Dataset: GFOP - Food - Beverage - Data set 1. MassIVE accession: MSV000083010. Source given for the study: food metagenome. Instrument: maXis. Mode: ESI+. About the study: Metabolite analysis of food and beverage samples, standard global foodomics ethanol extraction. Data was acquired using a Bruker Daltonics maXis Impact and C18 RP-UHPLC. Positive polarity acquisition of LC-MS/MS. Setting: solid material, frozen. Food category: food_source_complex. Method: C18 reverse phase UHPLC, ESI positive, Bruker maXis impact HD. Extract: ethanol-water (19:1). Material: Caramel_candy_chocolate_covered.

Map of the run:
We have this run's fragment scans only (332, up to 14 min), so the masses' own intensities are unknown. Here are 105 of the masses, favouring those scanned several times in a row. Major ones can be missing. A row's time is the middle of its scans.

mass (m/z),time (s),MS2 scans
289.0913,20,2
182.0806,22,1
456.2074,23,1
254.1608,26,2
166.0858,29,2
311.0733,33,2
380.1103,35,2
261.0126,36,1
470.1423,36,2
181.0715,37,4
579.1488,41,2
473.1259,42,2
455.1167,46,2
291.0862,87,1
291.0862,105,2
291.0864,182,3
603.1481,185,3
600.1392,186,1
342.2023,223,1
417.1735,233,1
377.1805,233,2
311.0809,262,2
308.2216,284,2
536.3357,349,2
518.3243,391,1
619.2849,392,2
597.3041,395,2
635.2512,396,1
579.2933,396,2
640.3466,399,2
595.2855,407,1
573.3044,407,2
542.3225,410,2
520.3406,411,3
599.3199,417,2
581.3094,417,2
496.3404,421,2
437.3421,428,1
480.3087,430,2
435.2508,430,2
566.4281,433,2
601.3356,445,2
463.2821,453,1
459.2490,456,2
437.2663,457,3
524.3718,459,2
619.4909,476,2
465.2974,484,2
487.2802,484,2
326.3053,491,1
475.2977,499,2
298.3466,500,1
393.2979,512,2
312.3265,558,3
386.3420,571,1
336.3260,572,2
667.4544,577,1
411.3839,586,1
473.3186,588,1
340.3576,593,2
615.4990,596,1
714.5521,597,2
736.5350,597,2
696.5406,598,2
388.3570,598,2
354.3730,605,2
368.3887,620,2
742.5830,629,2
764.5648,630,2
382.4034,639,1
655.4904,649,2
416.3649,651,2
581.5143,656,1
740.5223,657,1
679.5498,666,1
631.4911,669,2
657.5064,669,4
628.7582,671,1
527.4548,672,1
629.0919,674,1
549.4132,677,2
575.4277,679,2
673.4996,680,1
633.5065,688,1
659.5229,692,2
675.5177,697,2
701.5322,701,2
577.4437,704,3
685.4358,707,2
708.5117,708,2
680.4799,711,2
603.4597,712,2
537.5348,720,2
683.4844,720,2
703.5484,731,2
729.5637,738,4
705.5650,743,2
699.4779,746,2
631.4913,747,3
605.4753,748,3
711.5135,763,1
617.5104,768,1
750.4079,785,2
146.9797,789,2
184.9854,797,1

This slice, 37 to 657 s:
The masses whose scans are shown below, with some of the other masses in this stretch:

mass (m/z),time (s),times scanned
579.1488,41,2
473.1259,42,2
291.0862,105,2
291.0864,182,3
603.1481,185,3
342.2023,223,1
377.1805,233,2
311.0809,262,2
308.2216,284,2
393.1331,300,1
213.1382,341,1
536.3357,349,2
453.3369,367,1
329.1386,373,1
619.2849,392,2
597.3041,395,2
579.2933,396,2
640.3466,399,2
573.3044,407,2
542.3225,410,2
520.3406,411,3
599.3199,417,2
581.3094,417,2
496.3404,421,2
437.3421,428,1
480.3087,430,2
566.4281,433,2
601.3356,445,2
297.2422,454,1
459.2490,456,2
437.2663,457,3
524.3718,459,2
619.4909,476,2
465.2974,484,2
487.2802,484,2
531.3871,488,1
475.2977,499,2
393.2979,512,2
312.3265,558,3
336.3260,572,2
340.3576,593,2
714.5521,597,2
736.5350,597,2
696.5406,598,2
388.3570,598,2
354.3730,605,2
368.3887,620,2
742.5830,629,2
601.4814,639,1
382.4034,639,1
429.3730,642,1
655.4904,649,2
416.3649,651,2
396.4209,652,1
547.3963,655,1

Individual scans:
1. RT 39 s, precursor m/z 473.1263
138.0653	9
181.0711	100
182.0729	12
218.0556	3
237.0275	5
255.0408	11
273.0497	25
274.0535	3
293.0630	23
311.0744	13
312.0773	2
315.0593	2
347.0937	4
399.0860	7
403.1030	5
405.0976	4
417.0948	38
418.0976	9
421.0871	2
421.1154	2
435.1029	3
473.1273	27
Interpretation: Ion formula probably C18H26NaO13+. Another ion of the same compound would help confirm this.
Peak assignments:
181.0711 = C6H13O6+
293.0630 = C12H14NaO7+
311.0744 = C14H15O8+
347.0937 = C12H20NaO10+
473.1273 = C18H26NaO13+ (precursor)

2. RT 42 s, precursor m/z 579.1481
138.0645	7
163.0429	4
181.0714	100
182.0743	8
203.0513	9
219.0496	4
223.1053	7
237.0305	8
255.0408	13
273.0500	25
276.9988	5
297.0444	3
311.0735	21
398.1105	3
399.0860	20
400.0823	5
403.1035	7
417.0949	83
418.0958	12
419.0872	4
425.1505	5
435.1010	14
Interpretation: Precursor loses C6H10O5 to 417.0949, C12H20O10 to 255.0408. No confident formula. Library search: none.

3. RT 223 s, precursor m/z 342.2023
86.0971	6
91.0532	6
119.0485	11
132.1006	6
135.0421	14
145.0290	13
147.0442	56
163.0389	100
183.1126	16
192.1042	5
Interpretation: Ion formula probably C16H28N3O5+. Another ion of the same compound would help confirm this.
Peak assignments:
86.0971 = C5H12N+
91.0532 = C7H7+
119.0485 = C8H7O+
132.1006 = C6H14NO2+
135.0421 = C6H5N3O+•
145.0290 = C9H5O2+
147.0442 = C9H7O2+
163.0389 = C9H7O3+
183.1126 = C9H15N2O2+

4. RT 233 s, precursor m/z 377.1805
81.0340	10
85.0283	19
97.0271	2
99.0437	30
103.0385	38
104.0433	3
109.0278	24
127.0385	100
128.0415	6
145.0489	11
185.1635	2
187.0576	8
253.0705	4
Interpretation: The ion is C17H29O9+.
Ranked candidates for C17H30O10 [M+H-H2O]+:
0.11 CCCC(C)OC1OC(COC(=O)CC(C)(O)CC(=O)O)C(O)C(O)C1O
0.89 none of these
Peak assignments:
81.0340 = C5H5O+
85.0283 = C4H5O2+
99.0437 = C5H7O2+
103.0385 = C4H7O3+
109.0278 = C6H5O2+
127.0385 = C6H7O3+
145.0489 = C6H9O4+

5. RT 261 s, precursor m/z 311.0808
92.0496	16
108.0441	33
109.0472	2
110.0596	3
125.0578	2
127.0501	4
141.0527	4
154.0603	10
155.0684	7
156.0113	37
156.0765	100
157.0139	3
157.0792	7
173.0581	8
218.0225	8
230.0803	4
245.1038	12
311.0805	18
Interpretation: Likely Sulfadimethoxine, COc1cc(NS(=O)(=O)c2ccc(N)cc2)nc(OC)n1 (C12H14N4O4S, [M+H]+). Class: Benzene and substituted derivatives.
Ranked candidates for C12H14N4O4S [M+H]+:
0.79 Sulfadimethoxine, COc1cc(NS(=O)(=O)c2ccc(N)cc2)nc(OC)n1
0.09 sulphamoprine, COc1cc(OC)nc(NS(=O)(=O)c2ccc(N)cc2)n1
0.05 Sulfadoxine, COc1ncnc(NS(=O)(=O)c2ccc(N)cc2)c1OC
0.07 none of these
Peak assignments:
92.0496 = C6H6N+ from *c1ccc(N)cc1
108.0441 = C6H6NO+
127.0501 = C5H7N2O2+
154.0603 = C6H8N3O2+ from *Nc1cc(OC)nc(OC)n1
156.0113 = C6H6NO2S+ from *S(=O)(=O)c1ccc(N)cc1
156.0765 = C6H10N3O2+ from *Nc1cc(OC)nc(OC)n1
218.0225 = C6H8N3O4S+ from *S(=O)(=O)Nc1cc(OC)nc(OC)n1
311.0805 = C12H15N4O4S+ (precursor)

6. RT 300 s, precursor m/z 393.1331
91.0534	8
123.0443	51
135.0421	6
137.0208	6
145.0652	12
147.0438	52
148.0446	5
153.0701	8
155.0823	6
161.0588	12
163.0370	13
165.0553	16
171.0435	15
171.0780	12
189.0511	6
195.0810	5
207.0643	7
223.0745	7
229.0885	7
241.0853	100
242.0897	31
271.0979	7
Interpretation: Likely formula C23H20O6 ([M+H]+, ion C23H21O6+).
Ranked candidates for C23H20O6 [M+H]+:
0.17 Oc1ccc(C2Oc3c(C=Cc4ccccc4)c(O)cc(O)c3CC2O)cc1O (in silico)
0.83 none of these
Peak assignments:
91.0534 = C7H7+
123.0443 = C7H7O2+
145.0652 = C10H9O+
147.0438 = C9H7O2+
153.0701 = C12H9+
161.0588 = C10H9O2+
171.0435 = C11H7O2+
207.0643 = C11H11O4+
223.0745 = C15H11O2+
241.0853 = C15H13O3+

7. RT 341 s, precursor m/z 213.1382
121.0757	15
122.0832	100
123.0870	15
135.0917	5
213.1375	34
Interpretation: Likely formula C14H16N2 ([M+H]+, ion C14H17N2+).
Ranked candidates for C14H16N2 [M+H]+:
0.09 3,5-dimethyl-2-(2-phenylethyl)pyrazine, Cc1cnc(CCc2ccccc2)c(C)n1
0.03 2,5-dimethyl-3-(2-phenylethyl)pyrazine, Cc1cnc(C)c(CCc2ccccc2)n1 (in silico)
0.88 none of these
Peak assignments:
121.0757 = C7H9N2+ loss of C7H8
122.0832 = C7H10N2+•
135.0917 = C8H11N2+ loss of C6H6
213.1375 = C14H17N2+ (precursor)

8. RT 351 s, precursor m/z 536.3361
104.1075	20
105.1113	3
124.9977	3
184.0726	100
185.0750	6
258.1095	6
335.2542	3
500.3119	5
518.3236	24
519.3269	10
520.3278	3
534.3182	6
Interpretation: Likely formula C26H50NO8P ([M+H]+, ion C26H51NO8P+). Class: Glycerophospholipids.
Peak assignments:
104.1075 = C5H14NO+
184.0726 = C5H15NO4P+
258.1095 = C8H21NO6P+
500.3119 = C26H47NO6P+ loss of 2 H2O
518.3236 = C26H49NO7P+ loss of H2O

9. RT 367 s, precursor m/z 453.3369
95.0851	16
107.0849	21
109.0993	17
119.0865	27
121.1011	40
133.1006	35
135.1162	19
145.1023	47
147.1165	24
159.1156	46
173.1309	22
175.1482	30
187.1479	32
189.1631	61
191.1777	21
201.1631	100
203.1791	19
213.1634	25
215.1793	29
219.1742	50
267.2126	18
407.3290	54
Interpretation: The ion is C30H45O3+. Class: Prenol lipids.
Peak assignments:
95.0851 = C7H11+
107.0849 = C8H11+
121.1011 = C9H13+
133.1006 = C10H13+
135.1162 = C10H15+
147.1165 = C11H15+
159.1156 = C12H15+
175.1482 = C13H19+
187.1479 = C14H19+
189.1631 = C14H21+
201.1631 = C15H21+
203.1791 = C15H23+
213.1634 = C16H21+
215.1793 = C16H23+
219.1742 = C15H23O+
407.3290 = C29H43O+ loss of CH2O2

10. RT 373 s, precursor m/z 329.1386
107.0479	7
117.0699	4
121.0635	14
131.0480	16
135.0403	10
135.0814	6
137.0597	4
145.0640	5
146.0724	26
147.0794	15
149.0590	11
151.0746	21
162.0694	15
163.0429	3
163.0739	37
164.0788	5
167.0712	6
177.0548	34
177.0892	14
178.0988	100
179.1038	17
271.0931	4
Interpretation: The ion is C19H21O5+.
Ranked candidates:
0.05 Kadsurenin M, COc1ccc(C2Oc3c(OC)cc(C=O)cc3C2C)cc1OC as [M+H]+
0.04 COc1ccc(C2Oc3cc(C(C)=O)ccc3OC2C)cc1OC as [M+H]+ (in silico)
0.03 COc1ccc(C(O)C(C)Oc2ccc(C=O)cc2OC)cc1OC as [M+H-H2O]+ (in silico)
0.88 none of these
Peak assignments:
107.0479 = C7H7O+
117.0699 = C9H9+
121.0635 = C8H9O+
131.0480 = C9H7O+
137.0597 = C8H9O2+
145.0640 = C10H9O+
146.0724 = C10H10O+•
147.0794 = C10H11O+
149.0590 = C9H9O2+
151.0746 = C9H11O2+
163.0739 = C10H11O2+
177.0548 = C10H9O3+
178.0988 = C11H14O2+•

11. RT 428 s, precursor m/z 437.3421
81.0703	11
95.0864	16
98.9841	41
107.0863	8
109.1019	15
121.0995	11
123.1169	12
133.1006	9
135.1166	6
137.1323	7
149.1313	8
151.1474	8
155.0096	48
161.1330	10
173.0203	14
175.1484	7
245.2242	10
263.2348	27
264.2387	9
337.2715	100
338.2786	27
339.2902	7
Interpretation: The ion is C30H45O2+. This scan alone may not settle the call. Much of the strong signal is not assigned to this ion.

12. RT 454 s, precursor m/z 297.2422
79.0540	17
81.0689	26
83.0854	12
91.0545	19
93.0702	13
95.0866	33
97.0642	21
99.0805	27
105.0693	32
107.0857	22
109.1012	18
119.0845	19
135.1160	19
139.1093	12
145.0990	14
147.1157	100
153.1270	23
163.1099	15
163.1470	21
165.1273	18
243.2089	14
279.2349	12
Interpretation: The ion is C18H33O3+.
Peak assignments:
79.0540 = C6H7+
81.0689 = C6H9+
83.0854 = C6H11+
91.0545 = C7H7+
93.0702 = C7H9+
97.0642 = C6H9O+
99.0805 = C6H11O+
105.0693 = C8H9+
107.0857 = C8H11+
109.1012 = C8H13+
119.0845 = C9H11+
135.1160 = C10H15+
147.1157 = C11H15+
153.1270 = C10H17O+
163.1470 = C12H19+
165.1273 = C11H17O+
243.2089 = C18H27+ loss of 3 H2O

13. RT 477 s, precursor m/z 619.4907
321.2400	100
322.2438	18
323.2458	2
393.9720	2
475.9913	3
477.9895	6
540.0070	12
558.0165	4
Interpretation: The ion is C36H68NaO6+.
Peak assignments:
321.2400 = C18H34NaO3+

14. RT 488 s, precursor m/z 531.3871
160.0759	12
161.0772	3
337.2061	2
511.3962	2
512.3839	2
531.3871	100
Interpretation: The ion is C27H56NaO8+. Another ion of the same compound would help confirm this.

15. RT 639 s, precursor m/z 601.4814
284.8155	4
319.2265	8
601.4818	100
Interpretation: Ion formula probably C38H65O5+. This scan alone may not settle the call.
Peak assignments:
319.2265 = C20H31O3+
601.4818 = C38H65O5+ (precursor)

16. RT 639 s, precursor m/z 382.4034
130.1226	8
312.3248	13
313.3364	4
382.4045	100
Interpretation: The ion is C25H52NO+.
Peak assignments:
130.1226 = C7H16NO+
312.3248 = C20H42NO+ loss of C5H10
382.4045 = C25H52NO+ (precursor)

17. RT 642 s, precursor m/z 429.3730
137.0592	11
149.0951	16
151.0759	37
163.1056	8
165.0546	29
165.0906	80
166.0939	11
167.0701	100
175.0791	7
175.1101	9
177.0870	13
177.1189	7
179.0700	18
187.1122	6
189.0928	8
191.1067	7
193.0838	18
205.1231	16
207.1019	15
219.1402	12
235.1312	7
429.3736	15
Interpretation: The ion is C29H49O2+. This scan alone may not settle the call. Much of the strong signal is not assigned to this ion.

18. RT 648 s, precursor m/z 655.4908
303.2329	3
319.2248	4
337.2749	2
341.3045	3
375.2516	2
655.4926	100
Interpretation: Ion formula probably C39H68NaO6+. This scan alone may not settle the call.
Peak assignments:
341.3045 = C21H41O3+
375.2516 = C23H35O4+
655.4926 = C39H68NaO6+ (precursor)

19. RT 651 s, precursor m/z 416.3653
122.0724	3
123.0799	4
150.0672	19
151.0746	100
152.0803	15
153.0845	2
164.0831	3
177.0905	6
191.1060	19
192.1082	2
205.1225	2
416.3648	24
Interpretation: Candidate ion formulas, none certain: C24H51NO2P+, score 0.45. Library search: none.

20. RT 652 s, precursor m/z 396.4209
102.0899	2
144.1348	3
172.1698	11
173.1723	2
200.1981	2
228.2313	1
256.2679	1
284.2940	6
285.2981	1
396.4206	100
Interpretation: Tentatively 16-methyl-N-octylheptadecanamide, CCCCCCCCNC(=O)CCCCCCCCCCCCCCC(C)C or a related isomer (C26H53NO, [M+H]+). This scan alone may not settle the call.
Peak assignments:
172.1698 = C10H22NO+
228.2313 = C14H30NO+
284.2940 = C18H38NO+
396.4206 = C26H54NO+ (precursor)

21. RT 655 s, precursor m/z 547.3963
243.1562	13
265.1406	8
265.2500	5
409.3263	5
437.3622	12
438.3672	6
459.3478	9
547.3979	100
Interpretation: Ion formula probably C31H56NaO6+.
Peak assignments:
243.1562 = C11H24NaO4+
265.1406 = C13H22NaO4+
265.2500 = C16H34NaO+
409.3263 = C23H46NaO4+
437.3622 = C27H49O4+
459.3478 = C29H47O4+
547.3979 = C31H56NaO6+ (precursor)

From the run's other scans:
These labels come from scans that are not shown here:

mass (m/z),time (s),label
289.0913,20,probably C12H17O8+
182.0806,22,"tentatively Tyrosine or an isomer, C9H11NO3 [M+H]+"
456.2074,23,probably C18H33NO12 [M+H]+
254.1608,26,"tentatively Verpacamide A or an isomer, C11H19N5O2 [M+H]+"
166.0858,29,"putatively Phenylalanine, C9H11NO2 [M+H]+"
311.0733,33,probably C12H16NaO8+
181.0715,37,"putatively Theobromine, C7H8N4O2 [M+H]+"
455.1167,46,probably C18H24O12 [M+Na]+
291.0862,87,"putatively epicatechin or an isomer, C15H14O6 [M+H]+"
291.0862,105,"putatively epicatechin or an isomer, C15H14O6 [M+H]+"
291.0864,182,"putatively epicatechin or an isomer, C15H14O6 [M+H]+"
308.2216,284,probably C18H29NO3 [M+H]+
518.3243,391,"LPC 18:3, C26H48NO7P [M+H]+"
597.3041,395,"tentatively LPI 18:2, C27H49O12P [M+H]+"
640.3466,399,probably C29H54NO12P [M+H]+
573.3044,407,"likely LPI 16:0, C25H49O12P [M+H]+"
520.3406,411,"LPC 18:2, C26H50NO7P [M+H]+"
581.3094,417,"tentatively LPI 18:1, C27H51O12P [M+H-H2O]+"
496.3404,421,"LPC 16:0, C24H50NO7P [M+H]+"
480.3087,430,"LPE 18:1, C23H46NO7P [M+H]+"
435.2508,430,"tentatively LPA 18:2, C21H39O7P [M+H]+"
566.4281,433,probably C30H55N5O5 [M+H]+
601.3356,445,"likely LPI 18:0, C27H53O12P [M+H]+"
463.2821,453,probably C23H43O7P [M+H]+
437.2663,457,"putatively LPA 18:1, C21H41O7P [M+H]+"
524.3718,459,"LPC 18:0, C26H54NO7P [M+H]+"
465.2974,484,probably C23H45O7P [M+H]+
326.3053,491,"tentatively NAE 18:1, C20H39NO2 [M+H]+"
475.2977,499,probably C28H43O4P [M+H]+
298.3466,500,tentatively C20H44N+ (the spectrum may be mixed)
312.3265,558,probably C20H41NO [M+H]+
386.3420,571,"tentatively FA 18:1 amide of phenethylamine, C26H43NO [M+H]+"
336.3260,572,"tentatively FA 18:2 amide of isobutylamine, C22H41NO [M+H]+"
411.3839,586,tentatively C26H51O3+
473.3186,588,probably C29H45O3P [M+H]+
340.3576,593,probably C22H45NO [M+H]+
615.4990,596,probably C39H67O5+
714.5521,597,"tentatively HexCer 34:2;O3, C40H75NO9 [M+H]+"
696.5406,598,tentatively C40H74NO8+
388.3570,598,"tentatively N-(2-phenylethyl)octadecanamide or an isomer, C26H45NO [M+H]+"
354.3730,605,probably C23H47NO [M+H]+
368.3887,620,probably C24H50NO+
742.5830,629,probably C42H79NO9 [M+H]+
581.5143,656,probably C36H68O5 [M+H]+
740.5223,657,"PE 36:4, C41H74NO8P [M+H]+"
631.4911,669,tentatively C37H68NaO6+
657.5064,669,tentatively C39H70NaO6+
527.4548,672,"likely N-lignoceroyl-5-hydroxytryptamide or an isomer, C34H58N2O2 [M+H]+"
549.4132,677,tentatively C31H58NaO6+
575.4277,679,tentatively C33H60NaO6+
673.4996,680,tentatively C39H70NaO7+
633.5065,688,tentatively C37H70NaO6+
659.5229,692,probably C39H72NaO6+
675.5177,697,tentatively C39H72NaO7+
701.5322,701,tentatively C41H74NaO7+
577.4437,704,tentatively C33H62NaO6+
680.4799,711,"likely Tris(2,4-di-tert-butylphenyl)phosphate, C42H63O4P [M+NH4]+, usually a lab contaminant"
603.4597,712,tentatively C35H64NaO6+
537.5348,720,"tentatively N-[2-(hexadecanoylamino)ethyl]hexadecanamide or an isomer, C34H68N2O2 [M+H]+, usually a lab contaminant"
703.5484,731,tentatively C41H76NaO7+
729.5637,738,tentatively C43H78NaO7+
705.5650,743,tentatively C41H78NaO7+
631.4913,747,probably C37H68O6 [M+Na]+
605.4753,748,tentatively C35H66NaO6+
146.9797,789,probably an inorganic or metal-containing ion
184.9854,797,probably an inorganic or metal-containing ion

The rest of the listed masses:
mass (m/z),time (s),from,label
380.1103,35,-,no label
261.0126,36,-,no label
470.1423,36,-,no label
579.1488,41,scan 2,no label
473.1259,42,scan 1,tentatively C18H26NaO13+
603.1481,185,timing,probably [2M+Na]+ of the molecule that gives 291.0864 (putatively epicatechin or an isomer)
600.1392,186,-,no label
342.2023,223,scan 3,tentatively C16H28N3O5+
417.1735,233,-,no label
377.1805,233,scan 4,C17H29O9+
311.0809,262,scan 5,"likely Sulfadimethoxine, C12H14N4O4S [M+H]+, often an added standard"
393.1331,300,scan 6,probably C23H20O6 [M+H]+
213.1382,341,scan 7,probably C14H16N2 [M+H]+
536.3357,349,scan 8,probably C26H50NO8P [M+H]+
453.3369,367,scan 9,C30H45O3+
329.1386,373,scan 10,C19H21O5+
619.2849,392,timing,probably [M+Na]+ of the molecule that gives 597.3041 (tentatively LPI 18:2)
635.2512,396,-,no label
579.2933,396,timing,probably [M+H-H2O]+ of the molecule that gives 597.3041 (tentatively LPI 18:2)
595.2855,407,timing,probably [M+Na]+ of the molecule that gives 573.3044 (likely LPI 16:0)
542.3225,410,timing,probably [M+Na]+ of the molecule that gives 520.3406 (LPC 18:2)
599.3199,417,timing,probably [M+H]+ of the molecule that gives 581.3094 (tentatively LPI 18:1)
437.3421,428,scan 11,probably C30H45O2+ (the spectrum may be mixed)
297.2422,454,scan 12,C18H33O3+
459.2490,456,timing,probably [M+Na]+ of the molecule that gives 437.2663 (putatively LPA 18:1)
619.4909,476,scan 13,C36H68NaO6+
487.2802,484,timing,probably [M+Na]+ of the molecule that gives 465.2974 (C23H45O7P)
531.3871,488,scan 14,probably C27H56NaO8+
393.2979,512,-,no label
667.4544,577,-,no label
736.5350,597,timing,probably [M+Na]+ of the molecule that gives 714.5521 (tentatively HexCer 34:2;O3)
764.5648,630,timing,probably [M+Na]+ of the molecule that gives 742.5830 (C42H79NO9)
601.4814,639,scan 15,tentatively C38H65O5+
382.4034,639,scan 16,C25H52NO+
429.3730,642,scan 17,probably C29H49O2+ (the spectrum may be mixed)
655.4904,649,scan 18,tentatively C39H68NaO6+
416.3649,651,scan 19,no label
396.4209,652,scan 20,"tentatively 16-methyl-N-octylheptadecanamide or an isomer, C26H53NO [M+H]+"
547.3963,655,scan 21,tentatively C31H56NaO6+
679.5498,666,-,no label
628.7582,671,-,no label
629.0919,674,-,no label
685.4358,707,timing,"probably [M+Na]+ of the molecule that gives 680.4799 (likely Tris(2,4-di-tert-butylphenyl)phosphate), usually a lab contaminant"
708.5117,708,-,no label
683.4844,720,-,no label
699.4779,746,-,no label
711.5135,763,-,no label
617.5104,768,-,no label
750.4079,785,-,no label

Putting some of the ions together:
- At 182 s, 2 masses probably come from one molecule, putatively epicatechin or an isomer (C15H14O6): 291.0864 [M+H]+ and 603.1481 [2M+Na]+.
- At 395 s, 3 masses probably come from one molecule, tentatively LPI 18:2 (C27H49O12P): 597.3041 [M+H]+, 619.2849 [M+Na]+ and 579.2933 [M+H-H2O]+.
- At 407 s, 2 masses probably come from one molecule, likely LPI 16:0 (C25H49O12P): 573.3044 [M+H]+ and 595.2855 [M+Na]+.
- At 411 s, 2 masses probably come from one molecule, LPC 18:2 (C26H50NO7P): 520.3406 [M+H]+ and 542.3225 [M+Na]+.
- At 417 s, 2 masses probably come from one molecule, tentatively LPI 18:1 (C27H51O12P): 581.3094 [M+H-H2O]+ and 599.3199 [M+H]+.
- At 457 s, 2 masses probably come from one molecule, putatively LPA 18:1 (C21H41O7P): 437.2663 [M+H]+ and 459.2490 [M+Na]+.
- At 484 s, 2 masses probably come from one molecule, C23H45O7P: 465.2974 [M+H]+ and 487.2802 [M+Na]+.
- At 597 s, 2 masses probably come from one molecule, tentatively HexCer 34:2;O3 (C40H75NO9): 714.5521 [M+H]+ and 736.5350 [M+Na]+.
- At 629 s, 2 masses probably come from one molecule, C42H79NO9: 742.5830 [M+H]+ and 764.5648 [M+Na]+.
- At 711 s, 2 masses probably come from one molecule, likely Tris(2,4-di-tert-butylphenyl)phosphate (C42H63O4P), usually a lab contaminant: 680.4799 [M+NH4]+ and 685.4358 [M+Na]+.